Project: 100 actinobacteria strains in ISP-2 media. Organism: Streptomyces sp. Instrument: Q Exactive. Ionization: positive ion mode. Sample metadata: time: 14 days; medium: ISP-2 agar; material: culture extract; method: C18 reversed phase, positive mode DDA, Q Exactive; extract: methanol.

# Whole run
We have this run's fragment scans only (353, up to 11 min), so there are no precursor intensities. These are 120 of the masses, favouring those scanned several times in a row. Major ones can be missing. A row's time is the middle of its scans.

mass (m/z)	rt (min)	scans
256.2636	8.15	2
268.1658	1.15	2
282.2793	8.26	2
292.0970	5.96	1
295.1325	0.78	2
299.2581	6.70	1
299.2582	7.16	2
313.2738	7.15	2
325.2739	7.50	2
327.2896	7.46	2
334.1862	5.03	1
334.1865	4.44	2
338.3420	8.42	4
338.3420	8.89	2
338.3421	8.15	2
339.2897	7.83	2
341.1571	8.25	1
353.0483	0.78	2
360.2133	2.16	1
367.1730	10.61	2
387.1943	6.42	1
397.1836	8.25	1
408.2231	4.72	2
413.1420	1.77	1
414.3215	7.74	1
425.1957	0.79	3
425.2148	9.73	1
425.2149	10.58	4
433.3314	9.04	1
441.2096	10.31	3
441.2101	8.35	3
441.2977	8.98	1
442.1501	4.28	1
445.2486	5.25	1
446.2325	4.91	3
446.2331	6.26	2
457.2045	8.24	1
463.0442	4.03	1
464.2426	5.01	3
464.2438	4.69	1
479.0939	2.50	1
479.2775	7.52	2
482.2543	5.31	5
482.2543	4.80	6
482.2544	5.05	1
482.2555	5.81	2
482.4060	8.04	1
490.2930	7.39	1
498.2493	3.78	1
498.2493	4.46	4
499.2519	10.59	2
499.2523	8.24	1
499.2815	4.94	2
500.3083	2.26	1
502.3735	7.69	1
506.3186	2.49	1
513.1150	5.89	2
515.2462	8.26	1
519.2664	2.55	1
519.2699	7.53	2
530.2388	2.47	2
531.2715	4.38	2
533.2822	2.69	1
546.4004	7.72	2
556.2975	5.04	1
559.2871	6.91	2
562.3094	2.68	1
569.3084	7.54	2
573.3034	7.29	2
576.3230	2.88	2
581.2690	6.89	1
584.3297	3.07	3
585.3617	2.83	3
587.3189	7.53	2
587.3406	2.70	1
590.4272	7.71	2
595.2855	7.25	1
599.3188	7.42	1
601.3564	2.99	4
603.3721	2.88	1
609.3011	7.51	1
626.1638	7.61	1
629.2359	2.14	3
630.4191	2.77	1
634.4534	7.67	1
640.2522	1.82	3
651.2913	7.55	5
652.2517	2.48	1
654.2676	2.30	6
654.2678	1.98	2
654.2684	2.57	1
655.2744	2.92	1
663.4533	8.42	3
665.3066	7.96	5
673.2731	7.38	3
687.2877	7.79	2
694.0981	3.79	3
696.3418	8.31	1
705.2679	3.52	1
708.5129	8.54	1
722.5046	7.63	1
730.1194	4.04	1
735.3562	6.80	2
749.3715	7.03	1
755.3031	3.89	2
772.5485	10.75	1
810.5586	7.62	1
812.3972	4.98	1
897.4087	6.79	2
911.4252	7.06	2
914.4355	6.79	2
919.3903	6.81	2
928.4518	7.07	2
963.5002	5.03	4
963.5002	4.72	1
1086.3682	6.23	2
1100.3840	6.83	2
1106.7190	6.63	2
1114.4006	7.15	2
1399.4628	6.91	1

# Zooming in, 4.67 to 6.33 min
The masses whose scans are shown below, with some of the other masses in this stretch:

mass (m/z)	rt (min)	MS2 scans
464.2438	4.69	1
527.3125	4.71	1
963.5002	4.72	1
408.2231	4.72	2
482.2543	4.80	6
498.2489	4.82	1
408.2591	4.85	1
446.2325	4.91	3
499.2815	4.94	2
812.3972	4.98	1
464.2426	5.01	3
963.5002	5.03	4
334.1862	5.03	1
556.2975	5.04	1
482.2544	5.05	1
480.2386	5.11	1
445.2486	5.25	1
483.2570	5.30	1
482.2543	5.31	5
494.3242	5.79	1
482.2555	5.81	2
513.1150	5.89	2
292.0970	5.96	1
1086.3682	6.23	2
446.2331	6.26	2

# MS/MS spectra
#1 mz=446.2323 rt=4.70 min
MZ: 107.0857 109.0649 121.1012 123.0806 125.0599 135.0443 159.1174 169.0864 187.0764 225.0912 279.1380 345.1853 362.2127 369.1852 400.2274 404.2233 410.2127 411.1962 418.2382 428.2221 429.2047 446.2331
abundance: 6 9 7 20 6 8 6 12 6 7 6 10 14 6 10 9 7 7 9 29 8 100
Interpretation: Best ion formula, uncertain: C28H32NO4+.
Annotated peaks:
  446.2331: C28H32NO4+ precursor
  429.2047: C28H29O4+ (loss of NH3)
  428.2221: C28H30NO3+ (loss of H2O)
  418.2382: C27H32NO3+ (loss of CO)
  411.1962: C28H27O3+ (loss of H2O + NH3)
  410.2127: C28H28NO2+ (loss of 2 H2O)
  404.2233: C26H30NO3+ (loss of C2H2O)
  400.2274: C27H30NO2+ (loss of CH2O2)
  369.1852: C26H25O2+ (loss of C2H7NO2)
  362.2127: C24H28NO2+ (loss of C4H4O2)
  345.1853: C24H25O2+ (loss of C4H7NO2)
  279.1380: C19H19O2+ (loss of C9H13NO2)
  225.0912: C15H13O2+
  187.0764: C12H11O2+
  169.0864: C9H13O3+
  159.1174: C12H15+
  135.0443: C8H7O2+
  125.0599: C7H9O2+
  123.0806: C8H11O+
  121.1012: C9H13+
  109.0649: C7H9O+
  107.0857: C8H11+

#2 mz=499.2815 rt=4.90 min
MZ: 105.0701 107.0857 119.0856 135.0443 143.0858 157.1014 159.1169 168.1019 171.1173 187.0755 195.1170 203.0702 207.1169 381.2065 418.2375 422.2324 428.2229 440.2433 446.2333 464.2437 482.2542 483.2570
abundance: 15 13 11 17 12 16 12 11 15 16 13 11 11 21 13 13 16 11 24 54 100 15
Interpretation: Tentative formulas, best first: C28H39N2O6+ 0.56; C23H44N2NaO6S+ 0.27. Assuming C28H39N2O6+: fragments: 482.2542 C28H36NO6+, 464.2437 C28H34NO5+, 446.2333 C28H32NO4+, 440.2433 C26H34NO5+, 428.2229 C28H30NO3+, 422.2324 C26H32NO4+, 418.2375 C27H32NO3+, 381.2065 C24H29O4+, 207.1169 C16H15+, 203.0702 C12H11O3+, 195.1170 C15H15+, 187.0755 C12H11O2+, 171.1173 C13H15+, 168.1019 C9H14NO2+, 159.1169 C12H15+, 157.1014 C12H13+, 143.0858 C11H11+, 135.0443 C8H7O2+, 119.0856 C9H11+, 107.0857 C8H11+, 105.0701 C8H9+. Neutral losses: NH3 to 482.2542, H2O + NH3 to 464.2437.

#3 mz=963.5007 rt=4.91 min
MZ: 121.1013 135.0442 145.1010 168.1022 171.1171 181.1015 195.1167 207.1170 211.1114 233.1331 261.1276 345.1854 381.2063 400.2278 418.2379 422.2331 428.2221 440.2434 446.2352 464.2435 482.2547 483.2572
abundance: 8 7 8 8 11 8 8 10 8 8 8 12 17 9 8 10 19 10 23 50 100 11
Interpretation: The ion at 482.2547 would be the monomer if this is a proton-bound dimer. Small ions: 171.1171 C13H15+, 145.1010 C11H13+, 121.1013 C9H13+.

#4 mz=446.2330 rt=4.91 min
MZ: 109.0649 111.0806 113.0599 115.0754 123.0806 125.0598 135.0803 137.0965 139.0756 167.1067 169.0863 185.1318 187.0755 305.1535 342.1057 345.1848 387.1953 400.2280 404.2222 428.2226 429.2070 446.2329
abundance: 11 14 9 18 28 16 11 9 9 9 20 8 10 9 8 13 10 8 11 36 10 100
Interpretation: Best ion formula, uncertain: C28H32NO4+.
Annotated peaks:
  446.2329: C28H32NO4+ precursor
  429.2070: C28H29O4+ (loss of NH3)
  428.2226: C28H30NO3+ (loss of H2O)
  404.2222: C26H30NO3+ (loss of C2H2O)
  400.2280: C27H30NO2+ (loss of CH2O2)
  387.1953: C26H27O3+ (loss of C2H5NO)
  345.1848: C24H25O2+ (loss of C4H7NO2)
  305.1535: C21H21O2+ (loss of C7H11NO2)
  187.0755: C12H11O2+
  185.1318: C14H17+
  169.0863: C9H13O3+
  167.1067: C10H15O2+
  139.0756: C8H11O2+
  137.0965: C9H13O+
  135.0803: C9H11O+
  125.0598: C7H9O2+
  123.0806: C8H11O+
  115.0754: C6H11O2+
  113.0599: C6H9O2+
  111.0806: C7H11O+
  109.0649: C7H9O+

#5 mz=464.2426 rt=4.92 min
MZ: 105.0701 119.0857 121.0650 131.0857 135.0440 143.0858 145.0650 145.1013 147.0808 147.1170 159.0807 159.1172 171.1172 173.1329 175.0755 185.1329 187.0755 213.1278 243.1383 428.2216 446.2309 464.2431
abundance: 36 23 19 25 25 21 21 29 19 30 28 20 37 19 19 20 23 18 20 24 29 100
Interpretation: Likely formula C28H33NO5 ([M+H]+, ion C28H34NO5+).
Ranked candidates for C28H33NO5 [M+H]+:
  CC1=CCC(=O)OC23C(=O)NC(Cc4ccccc4)C2C(C)C2(C)OC2C3C=CCC(C)C1=O 31%
  cytochalasin Z17, CC1=CCC(=O)OC23C(=O)NC(Cc4ccccc4)C2C(C)=C(C)C(O)C3C=CCC(C)C1=O 19%
  Cytochalasin Z24, CC1=CCC(=O)OC23C(=O)NC(Cc4ccc(O)cc4)C2C(C)C(C)=CC3C=CCC(C)C1=O 5%
  10-Phenyl-[12]-cytochalasin Z16, C=C1C(C)C2C(Cc3ccccc3)NC(=O)C23OC(=O)CC=C(C)C(=O)C(C)CC=CC3C1O 3%
  something else 42%
Annotated peaks:
  464.2431: C28H34NO5+ precursor
  446.2309: C28H32NO4+ (loss of H2O)
  428.2216: C28H30NO3+ (loss of 2 H2O)
  243.1383: C16H19O2+
  213.1278: C15H17O+
  187.0755: C12H11O2+
  185.1329: C14H17+
  175.0755: C11H11O2+
  173.1329: C13H17+
  171.1172: C13H15+
  159.1172: C12H15+
  159.0807: C11H11O+
  147.1170: C11H15+
  147.0808: C10H11O+
  145.1013: C11H13+
  145.0650: C10H9O+
  143.0858: C11H11+
  135.0440: C8H7O2+
  131.0857: C10H11+
  121.0650: C8H9O+
  119.0857: C9H11+
  105.0701: C8H9+

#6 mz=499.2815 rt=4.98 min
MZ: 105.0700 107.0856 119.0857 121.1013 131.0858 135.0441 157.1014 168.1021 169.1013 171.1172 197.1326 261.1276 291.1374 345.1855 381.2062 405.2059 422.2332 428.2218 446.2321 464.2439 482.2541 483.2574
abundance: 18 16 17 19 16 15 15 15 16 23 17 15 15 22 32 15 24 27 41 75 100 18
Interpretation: Tentative formulas, best first: C28H39N2O6+ 0.49. Neutral losses: NH3 to 482.2541, H2O + NH3 to 464.2439. Small ions: 171.1172 C13H15+, 169.1013 C13H13+, 157.1014 C12H13+, 131.0858 C10H11+, 121.1013 C9H13+, 119.0857 C9H11+, 107.0856 C8H11+, 105.0700 C8H9+.

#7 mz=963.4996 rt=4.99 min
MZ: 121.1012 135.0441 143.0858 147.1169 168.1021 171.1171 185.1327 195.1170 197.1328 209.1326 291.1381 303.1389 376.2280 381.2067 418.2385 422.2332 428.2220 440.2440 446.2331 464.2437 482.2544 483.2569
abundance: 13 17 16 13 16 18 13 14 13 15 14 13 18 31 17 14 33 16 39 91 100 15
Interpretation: The ion at 482.2544 would be the monomer if this is a proton-bound dimer. Small ions: 171.1171 C13H15+, 147.1169 C11H15+, 143.0858 C11H11+, 121.1012 C9H13+.

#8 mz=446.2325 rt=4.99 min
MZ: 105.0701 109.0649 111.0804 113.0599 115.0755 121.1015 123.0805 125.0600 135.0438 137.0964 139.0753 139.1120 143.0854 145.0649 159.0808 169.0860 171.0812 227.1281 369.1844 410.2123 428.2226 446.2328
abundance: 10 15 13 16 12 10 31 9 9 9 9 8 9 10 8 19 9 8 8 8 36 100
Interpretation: Best ion formula, uncertain: C28H32NO4+.
Annotated peaks:
  446.2328: C28H32NO4+ precursor
  428.2226: C28H30NO3+ (loss of H2O)
  410.2123: C28H28NO2+ (loss of 2 H2O)
  369.1844: C26H25O2+ (loss of C2H7NO2)
  227.1281: C12H19O4+
  171.0812: C12H11O+
  169.0860: C9H13O3+
  159.0808: C11H11O+
  145.0649: C10H9O+
  143.0854: C11H11+
  139.1120: C9H15O+
  139.0753: C8H11O2+
  137.0964: C9H13O+
  135.0438: C8H7O2+
  125.0600: C7H9O2+
  123.0805: C8H11O+
  121.1015: C9H13+
  115.0755: C6H11O2+
  113.0599: C6H9O2+
  111.0804: C7H11O+
  109.0649: C7H9O+
  105.0701: C8H9+

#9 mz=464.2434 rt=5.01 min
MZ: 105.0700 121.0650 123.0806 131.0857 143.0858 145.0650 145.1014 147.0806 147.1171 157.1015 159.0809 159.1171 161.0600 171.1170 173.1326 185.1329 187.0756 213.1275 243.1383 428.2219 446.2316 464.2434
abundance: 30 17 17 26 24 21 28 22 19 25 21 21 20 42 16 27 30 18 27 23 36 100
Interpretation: The ion is C28H34NO5+.
Annotated peaks:
  464.2434: C28H34NO5+ precursor
  446.2316: C28H32NO4+ (loss of H2O)
  428.2219: C28H30NO3+ (loss of 2 H2O)
  243.1383: C16H19O2+
  213.1275: C15H17O+
  187.0756: C12H11O2+
  185.1329: C14H17+
  173.1326: C13H17+
  171.1170: C13H15+
  161.0600: C10H9O2+
  159.1171: C12H15+
  159.0809: C11H11O+
  157.1015: C12H13+
  147.1171: C11H15+
  147.0806: C10H11O+
  145.1014: C11H13+
  145.0650: C10H9O+
  143.0858: C11H11+
  131.0857: C10H11+
  123.0806: C8H11O+
  121.0650: C8H9O+
  105.0700: C8H9+

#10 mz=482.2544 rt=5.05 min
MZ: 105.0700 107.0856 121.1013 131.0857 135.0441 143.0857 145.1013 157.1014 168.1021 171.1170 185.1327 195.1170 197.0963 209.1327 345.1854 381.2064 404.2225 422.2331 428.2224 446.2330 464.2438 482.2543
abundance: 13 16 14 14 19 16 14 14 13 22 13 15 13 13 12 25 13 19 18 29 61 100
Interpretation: Best ion formula, uncertain: C28H36NO6+.
Annotated peaks:
  482.2543: C28H36NO6+ precursor
  464.2438: C28H34NO5+ (loss of H2O)
  446.2330: C28H32NO4+ (loss of 2 H2O)
  428.2224: C28H30NO3+ (loss of 3 H2O)
  422.2331: C26H32NO4+ (loss of C2H4O2)
  404.2225: C26H30NO3+ (loss of C2H6O3)
  381.2064: C24H29O4+ (loss of C4H7NO2)
  345.1854: C24H25O2+ (loss of C4H11NO4)
  209.1327: C16H17+
  197.0963: C14H13O+
  195.1170: C15H15+
  185.1327: C14H17+
  171.1170: C13H15+
  168.1021: C9H14NO2+
  157.1014: C12H13+
  145.1013: C11H13+
  143.0857: C11H11+
  135.0441: C8H7O2+
  131.0857: C10H11+
  121.1013: C9H13+
  107.0856: C8H11+
  105.0700: C8H9+

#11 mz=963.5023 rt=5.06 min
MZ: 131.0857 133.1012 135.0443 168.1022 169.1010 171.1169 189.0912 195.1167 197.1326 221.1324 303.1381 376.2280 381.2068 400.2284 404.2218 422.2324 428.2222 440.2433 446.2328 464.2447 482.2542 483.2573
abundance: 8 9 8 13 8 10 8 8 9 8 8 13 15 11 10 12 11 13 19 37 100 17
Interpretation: The ion at 482.2542 would be the monomer if this is a proton-bound dimer. Small ions: 171.1169 C13H15+, 169.1010 C13H13+, 133.1012 C10H13+, 131.0857 C10H11+.

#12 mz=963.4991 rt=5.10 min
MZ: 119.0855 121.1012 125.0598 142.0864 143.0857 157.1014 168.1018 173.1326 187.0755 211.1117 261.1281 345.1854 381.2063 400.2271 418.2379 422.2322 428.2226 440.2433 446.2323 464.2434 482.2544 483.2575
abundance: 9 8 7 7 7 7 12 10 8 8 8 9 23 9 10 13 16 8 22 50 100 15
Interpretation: The ion at 482.2544 would be the monomer if this is a proton-bound dimer. Small ions: 173.1326 C13H17+, 157.1014 C12H13+, 143.0857 C11H11+, 142.0864 C7H12NO2+, 125.0598 C7H9O2+, 121.1012 C9H13+, 119.0855 C9H11+.

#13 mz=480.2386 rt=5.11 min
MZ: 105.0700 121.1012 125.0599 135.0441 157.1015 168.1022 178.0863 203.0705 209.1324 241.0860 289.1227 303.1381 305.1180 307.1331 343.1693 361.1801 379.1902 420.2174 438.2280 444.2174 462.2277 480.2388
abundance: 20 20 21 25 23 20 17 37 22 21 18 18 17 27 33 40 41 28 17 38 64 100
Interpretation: The ion is C28H34NO6+.
Annotated peaks:
  480.2388: C28H34NO6+ precursor
  462.2277: C28H32NO5+ (loss of H2O)
  444.2174: C28H30NO4+ (loss of 2 H2O)
  438.2280: C26H32NO5+ (loss of C2H2O)
  420.2174: C26H30NO4+ (loss of C2H4O2)
  379.1902: C24H27O4+ (loss of C4H7NO2)
  361.1801: C24H25O3+ (loss of C4H9NO3)
  343.1693: C24H23O2+ (loss of C4H11NO4)
  307.1331: C20H19O3+ (loss of C8H15NO3)
  305.1180: C20H17O3+ (loss of C8H17NO3)
  303.1381: C21H19O2+ (loss of C7H15NO4)
  289.1227: C20H17O2+ (loss of C8H17NO4)
  241.0860: C15H13O3+
  209.1324: C16H17+
  203.0705: C12H11O3+
  178.0863: C10H12NO2+
  168.1022: C9H14NO2+
  157.1015: C12H13+
  135.0441: C8H7O2+
  125.0599: C7H9O2+
  121.1012: C9H13+
  105.0700: C8H9+

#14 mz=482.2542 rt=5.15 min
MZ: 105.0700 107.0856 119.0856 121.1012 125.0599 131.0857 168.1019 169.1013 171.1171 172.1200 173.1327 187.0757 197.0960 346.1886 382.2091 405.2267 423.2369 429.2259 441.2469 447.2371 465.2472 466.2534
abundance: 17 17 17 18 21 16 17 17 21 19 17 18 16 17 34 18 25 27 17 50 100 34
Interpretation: Best ion formula, uncertain: C28H36NO6+. This scan alone may not settle the call.

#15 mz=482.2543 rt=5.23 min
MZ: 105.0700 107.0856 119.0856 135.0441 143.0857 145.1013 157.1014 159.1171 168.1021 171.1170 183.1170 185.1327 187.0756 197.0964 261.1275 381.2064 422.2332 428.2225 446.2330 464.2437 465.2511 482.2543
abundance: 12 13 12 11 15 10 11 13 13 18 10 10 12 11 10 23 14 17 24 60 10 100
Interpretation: Best ion formula, uncertain: C28H36NO6+.
Annotated peaks:
  482.2543: C28H36NO6+ precursor
  465.2511: C28H35NO5+•
  464.2437: C28H34NO5+ (loss of H2O)
  446.2330: C28H32NO4+ (loss of 2 H2O)
  428.2225: C28H30NO3+ (loss of 3 H2O)
  422.2332: C26H32NO4+ (loss of C2H4O2)
  381.2064: C24H29O4+ (loss of C4H7NO2)
  261.1275: C19H17O+
  197.0964: C14H13O+
  187.0756: C12H11O2+
  185.1327: C14H17+
  183.1170: C14H15+
  171.1170: C13H15+
  168.1021: C9H14NO2+
  159.1171: C12H15+
  157.1014: C12H13+
  145.1013: C11H13+
  143.0857: C11H11+
  135.0441: C8H7O2+
  119.0856: C9H11+
  107.0856: C8H11+
  105.0700: C8H9+

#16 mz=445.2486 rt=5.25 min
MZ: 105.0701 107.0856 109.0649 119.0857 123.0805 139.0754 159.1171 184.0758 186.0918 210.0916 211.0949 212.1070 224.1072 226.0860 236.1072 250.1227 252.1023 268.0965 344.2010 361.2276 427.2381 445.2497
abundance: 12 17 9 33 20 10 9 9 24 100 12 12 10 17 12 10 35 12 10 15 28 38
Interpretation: Best ion formula, uncertain: C28H33N2O3+.
Ranked candidates for C28H32N2O3 [M+H]+:
  COc1ccc2c(c1)c1ccccc1n2CCCN1CCC(O)(c2ccccc2OC)CC1 (in silico) 11%
  something else 89%
Annotated peaks:
  445.2497: C28H33N2O3+ precursor
  427.2381: C28H31N2O2+ (loss of H2O)
  361.2276: C24H29N2O+ (loss of C4H4O2)
  344.2010: C24H26NO+ (loss of C4H7NO2)
  268.0965: C16H14NO3+ (loss of C12H19N)
  252.1023: C16H14NO2+ (loss of C12H19NO)
  250.1227: C17H16NO+ (loss of C11H17NO2)
  236.1072: C16H14NO+
  226.0860: C14H12NO2+
  224.1072: C15H14NO+
  212.1070: C14H14NO+
  210.0916: C14H12NO+
  186.0918: C12H12NO+
  184.0758: C12H10NO+
  159.1171: C12H15+
  139.0754: C8H11O2+
  123.0805: C8H11O+
  119.0857: C9H11+
  109.0649: C7H9O+
  107.0856: C8H11+
  105.0701: C8H9+

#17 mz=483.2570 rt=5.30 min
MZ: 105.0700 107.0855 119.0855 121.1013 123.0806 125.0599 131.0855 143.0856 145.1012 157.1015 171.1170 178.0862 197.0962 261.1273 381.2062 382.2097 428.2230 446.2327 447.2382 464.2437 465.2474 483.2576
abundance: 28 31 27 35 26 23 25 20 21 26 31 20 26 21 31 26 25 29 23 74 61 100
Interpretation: Best ion formula, uncertain: C28H36NO6+. The selected precursor is its M+1 isotope peak.

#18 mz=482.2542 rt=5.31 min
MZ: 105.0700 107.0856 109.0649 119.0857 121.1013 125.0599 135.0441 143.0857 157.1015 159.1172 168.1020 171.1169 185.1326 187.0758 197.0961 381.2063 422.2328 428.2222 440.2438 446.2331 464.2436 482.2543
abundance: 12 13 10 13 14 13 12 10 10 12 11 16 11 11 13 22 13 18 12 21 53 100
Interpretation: Best ion formula, uncertain: C28H36NO6+.
Annotated peaks:
  482.2543: C28H36NO6+ precursor
  464.2436: C28H34NO5+ (loss of H2O)
  446.2331: C28H32NO4+ (loss of 2 H2O)
  440.2438: C26H34NO5+ (loss of C2H2O)
  428.2222: C28H30NO3+ (loss of 3 H2O)
  422.2328: C26H32NO4+ (loss of C2H4O2)
  381.2063: C24H29O4+ (loss of C4H7NO2)
  197.0961: C14H13O+
  187.0758: C12H11O2+
  185.1326: C14H17+
  171.1169: C13H15+
  168.1020: C9H14NO2+
  159.1172: C12H15+
  157.1015: C12H13+
  143.0857: C11H11+
  135.0441: C8H7O2+
  125.0599: C7H9O2+
  121.1013: C9H13+
  119.0857: C9H11+
  109.0649: C7H9O+
  107.0856: C8H11+
  105.0700: C8H9+

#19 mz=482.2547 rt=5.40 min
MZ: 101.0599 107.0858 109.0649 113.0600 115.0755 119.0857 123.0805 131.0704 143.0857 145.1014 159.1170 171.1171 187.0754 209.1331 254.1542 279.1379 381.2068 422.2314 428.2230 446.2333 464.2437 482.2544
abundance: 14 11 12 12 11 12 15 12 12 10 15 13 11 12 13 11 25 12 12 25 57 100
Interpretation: Best ion formula, uncertain: C28H36NO6+.
Annotated peaks:
  482.2544: C28H36NO6+ precursor
  464.2437: C28H34NO5+ (loss of H2O)
  446.2333: C28H32NO4+ (loss of 2 H2O)
  428.2230: C28H30NO3+ (loss of 3 H2O)
  422.2314: C26H32NO4+ (loss of C2H4O2)
  381.2068: C24H29O4+ (loss of C4H7NO2)
  279.1379: C19H19O2+
  254.1542: C17H20NO+
  209.1331: C16H17+
  187.0754: C12H11O2+
  171.1171: C13H15+
  159.1170: C12H15+
  145.1014: C11H13+
  143.0857: C11H11+
  131.0704: C6H11O3+
  123.0805: C8H11O+
  119.0857: C9H11+
  115.0755: C6H11O2+
  113.0600: C6H9O2+
  109.0649: C7H9O+
  107.0858: C8H11+
  101.0599: C5H9O2+

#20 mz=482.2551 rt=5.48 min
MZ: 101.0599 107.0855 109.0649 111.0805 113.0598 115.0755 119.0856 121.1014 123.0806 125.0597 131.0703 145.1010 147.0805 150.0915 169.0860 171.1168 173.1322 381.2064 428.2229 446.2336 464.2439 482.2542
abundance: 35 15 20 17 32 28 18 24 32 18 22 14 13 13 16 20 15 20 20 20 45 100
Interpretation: Best ion formula, uncertain: C28H36NO6+. This scan alone may not settle the call.
Annotated peaks:
  482.2542: C28H36NO6+ precursor
  464.2439: C28H34NO5+ (loss of H2O)
  446.2336: C28H32NO4+ (loss of 2 H2O)
  428.2229: C28H30NO3+ (loss of 3 H2O)
  381.2064: C24H29O4+ (loss of C4H7NO2)
  173.1322: C13H17+
  171.1168: C13H15+
  169.0860: C9H13O3+
  150.0915: C9H12NO+
  147.0805: C10H11O+
  145.1010: C11H13+
  131.0703: C6H11O3+
  125.0597: C7H9O2+
  123.0806: C8H11O+
  121.1014: C9H13+
  119.0856: C9H11+
  115.0755: C6H11O2+
  113.0598: C6H9O2+
  111.0805: C7H11O+
  109.0649: C7H9O+
  107.0855: C8H11+
  101.0599: C5H9O2+

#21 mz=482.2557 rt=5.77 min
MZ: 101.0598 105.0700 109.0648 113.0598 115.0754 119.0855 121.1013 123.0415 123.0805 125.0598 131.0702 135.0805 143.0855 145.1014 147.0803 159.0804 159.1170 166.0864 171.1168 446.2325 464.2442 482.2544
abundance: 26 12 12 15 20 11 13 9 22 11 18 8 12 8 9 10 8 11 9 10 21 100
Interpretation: Tentative formulas, best first: C28H36NO6+ 0.75. Assuming C28H36NO6+: peaks explained: 464.2442 C28H34NO5+, 446.2325 C28H32NO4+, 171.1168 C13H15+, 166.0864 C9H12NO2+, 159.1170 C12H15+, 159.0804 C11H11O+, 147.0803 C10H11O+, 145.1014 C11H13+, 143.0855 C11H11+, 135.0805 C9H11O+, 131.0702 C6H11O3+, 125.0598 C7H9O2+, 123.0805 C8H11O+, 121.1013 C9H13+, 119.0855 C9H11+, 115.0754 C6H11O2+, 113.0598 C6H9O2+, 109.0648 C7H9O+, 105.0700 C8H9+, 101.0598 C5H9O2+. Neutral losses: H2O to 464.2442.

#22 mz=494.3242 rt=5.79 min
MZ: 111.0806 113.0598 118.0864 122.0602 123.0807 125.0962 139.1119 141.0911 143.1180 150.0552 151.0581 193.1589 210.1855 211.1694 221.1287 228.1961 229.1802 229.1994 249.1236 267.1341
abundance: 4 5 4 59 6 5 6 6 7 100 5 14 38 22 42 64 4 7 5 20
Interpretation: [M+H]+ of C26H43N3O6; a weak lead is Vinylamycin, C=C1C=CC(=O)NC(C)C(=O)NC(C(C)C)C(=O)OC(C(C)CCCCCC)C(CCO)C(=O)N1 or something close to it. Class: Peptidomimetics.
Ranked candidates for C26H43N3O6 [M+H]+:
  Vinylamycin, C=C1C=CC(=O)NC(C)C(=O)NC(C(C)C)C(=O)OC(C(C)CCCCCC)C(CCO)C(=O)N1 22%
  something else 78%
Annotated peaks:
  267.1341: C13H19N2O4+
  249.1236: C13H17N2O3+
  229.1802: C13H25O3+
  228.1961: C13H26NO2+
  221.1287: C12H17N2O2+
  211.1694: C13H23O2+
  210.1855: C13H24NO+
  193.1589: C13H21O+
  150.0552: C8H8NO2+
  143.1180: C7H15N2O+
  141.0911: C8H13O2+
  139.1119: C9H15O+
  125.0962: C8H13O+
  123.0807: C8H11O+
  122.0602: C7H8NO+
  118.0864: C5H12NO2+
  113.0598: C6H9O2+
  111.0806: C7H11O+

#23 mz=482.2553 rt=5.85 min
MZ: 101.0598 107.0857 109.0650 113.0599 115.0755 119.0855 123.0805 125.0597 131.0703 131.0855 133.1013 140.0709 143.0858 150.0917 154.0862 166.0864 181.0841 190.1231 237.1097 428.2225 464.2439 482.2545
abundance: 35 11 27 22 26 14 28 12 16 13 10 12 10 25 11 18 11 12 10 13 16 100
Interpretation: Tentative formulas, best first: C28H36NO6+ 0.75; C23H41NNaO6S+ 0.09. Assuming C28H36NO6+: peaks explained: 464.2439 C28H34NO5+, 428.2225 C28H30NO3+, 190.1231 C12H16NO+, 166.0864 C9H12NO2+, 154.0862 C8H12NO2+, 150.0917 C9H12NO+, 143.0858 C11H11+, 140.0709 C7H10NO2+, 133.1013 C10H13+, 131.0855 C10H11+, 131.0703 C6H11O3+, 125.0597 C7H9O2+, 123.0805 C8H11O+, 119.0855 C9H11+, 115.0755 C6H11O2+, 113.0599 C6H9O2+, 109.0650 C7H9O+, 107.0857 C8H11+, 101.0598 C5H9O2+. Neutral losses: H2O to 464.2439, 3 H2O to 428.2225.

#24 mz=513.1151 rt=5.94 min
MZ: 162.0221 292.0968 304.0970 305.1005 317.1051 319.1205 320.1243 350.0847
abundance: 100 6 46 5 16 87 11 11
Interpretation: Best ion formula, uncertain: C25H25N2O6S2+.
Annotated peaks:
  350.0847: C20H16NO3S+ (loss of C5H9NO3S)
  304.0970: C19H14NO3+
  292.0968: C18H14NO3+
  162.0221: C5H8NO3S+

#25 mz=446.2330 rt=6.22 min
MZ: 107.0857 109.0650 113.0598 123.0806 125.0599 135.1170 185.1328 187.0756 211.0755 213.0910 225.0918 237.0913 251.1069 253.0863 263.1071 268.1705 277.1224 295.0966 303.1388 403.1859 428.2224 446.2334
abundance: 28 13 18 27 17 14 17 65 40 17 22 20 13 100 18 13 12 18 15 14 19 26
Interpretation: Best ion formula, uncertain: C28H32NO4+.
Annotated peaks:
  446.2334: C28H32NO4+ precursor
  428.2224: C28H30NO3+ (loss of H2O)
  303.1388: C21H19O2+ (loss of C7H13NO2)
  295.0966: C18H15O4+ (loss of C10H17N)
  277.1224: C19H17O2+ (loss of C9H15NO2)
  268.1705: C18H22NO+ (loss of C10H10O3)
  263.1071: C18H15O2+ (loss of C10H17NO2)
  253.0863: C16H13O3+ (loss of C12H19NO)
  251.1069: C17H15O2+ (loss of C11H17NO2)
  237.0913: C16H13O2+
  225.0918: C15H13O2+
  213.0910: C14H13O2+
  211.0755: C14H11O2+
  187.0756: C12H11O2+
  185.1328: C14H17+
  135.1170: C10H15+
  125.0599: C7H9O2+
  123.0806: C8H11O+
  113.0598: C6H9O2+
  109.0650: C7H9O+
  107.0857: C8H11+

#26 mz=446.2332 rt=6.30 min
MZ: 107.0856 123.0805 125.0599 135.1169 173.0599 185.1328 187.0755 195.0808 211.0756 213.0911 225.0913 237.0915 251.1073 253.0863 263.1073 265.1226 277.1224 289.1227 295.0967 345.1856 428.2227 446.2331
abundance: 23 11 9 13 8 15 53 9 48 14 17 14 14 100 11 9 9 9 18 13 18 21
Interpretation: Best ion formula, uncertain: C28H32NO4+.
Annotated peaks:
  446.2331: C28H32NO4+ precursor
  428.2227: C28H30NO3+ (loss of H2O)
  345.1856: C24H25O2+ (loss of C4H7NO2)
  295.0967: C18H15O4+ (loss of C10H17N)
  289.1227: C20H17O2+ (loss of C8H15NO2)
  277.1224: C19H17O2+ (loss of C9H15NO2)
  265.1226: C18H17O2+ (loss of C10H15NO2)
  263.1073: C18H15O2+ (loss of C10H17NO2)
  253.0863: C16H13O3+ (loss of C12H19NO)
  251.1073: C17H15O2+ (loss of C11H17NO2)
  237.0915: C16H13O2+
  225.0913: C15H13O2+
  213.0911: C14H13O2+
  211.0756: C14H11O2+
  195.0808: C14H11O+
  187.0755: C12H11O2+
  185.1328: C14H17+
  173.0599: C11H9O2+
  135.1169: C10H15+
  125.0599: C7H9O2+
  123.0805: C8H11O+
  107.0856: C8H11+

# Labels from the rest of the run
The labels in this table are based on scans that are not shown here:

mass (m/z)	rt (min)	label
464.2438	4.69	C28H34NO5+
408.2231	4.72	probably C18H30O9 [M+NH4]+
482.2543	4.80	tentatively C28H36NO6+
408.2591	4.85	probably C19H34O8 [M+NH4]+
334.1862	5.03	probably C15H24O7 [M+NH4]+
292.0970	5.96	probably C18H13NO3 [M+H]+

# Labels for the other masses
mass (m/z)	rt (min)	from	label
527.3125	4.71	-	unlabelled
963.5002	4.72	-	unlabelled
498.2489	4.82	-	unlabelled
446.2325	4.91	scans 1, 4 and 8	tentatively C28H32NO4+
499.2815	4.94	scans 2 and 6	unlabelled
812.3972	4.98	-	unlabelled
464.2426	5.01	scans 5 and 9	probably C28H33NO5 [M+H]+
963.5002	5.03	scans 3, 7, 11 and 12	unlabelled
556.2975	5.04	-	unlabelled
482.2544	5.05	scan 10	tentatively C28H36NO6+
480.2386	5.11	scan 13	C28H34NO6+
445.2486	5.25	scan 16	tentatively C28H33N2O3+
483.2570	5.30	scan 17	perhaps an isotope peak of C28H36NO6+
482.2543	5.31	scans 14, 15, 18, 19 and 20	tentatively C28H36NO6+
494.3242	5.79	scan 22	tentatively Vinylamycin or an isomer, C26H43N3O6 [M+H]+
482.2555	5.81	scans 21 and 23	unlabelled
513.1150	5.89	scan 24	tentatively C25H25N2O6S2+
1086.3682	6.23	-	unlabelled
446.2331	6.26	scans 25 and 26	tentatively C28H32NO4+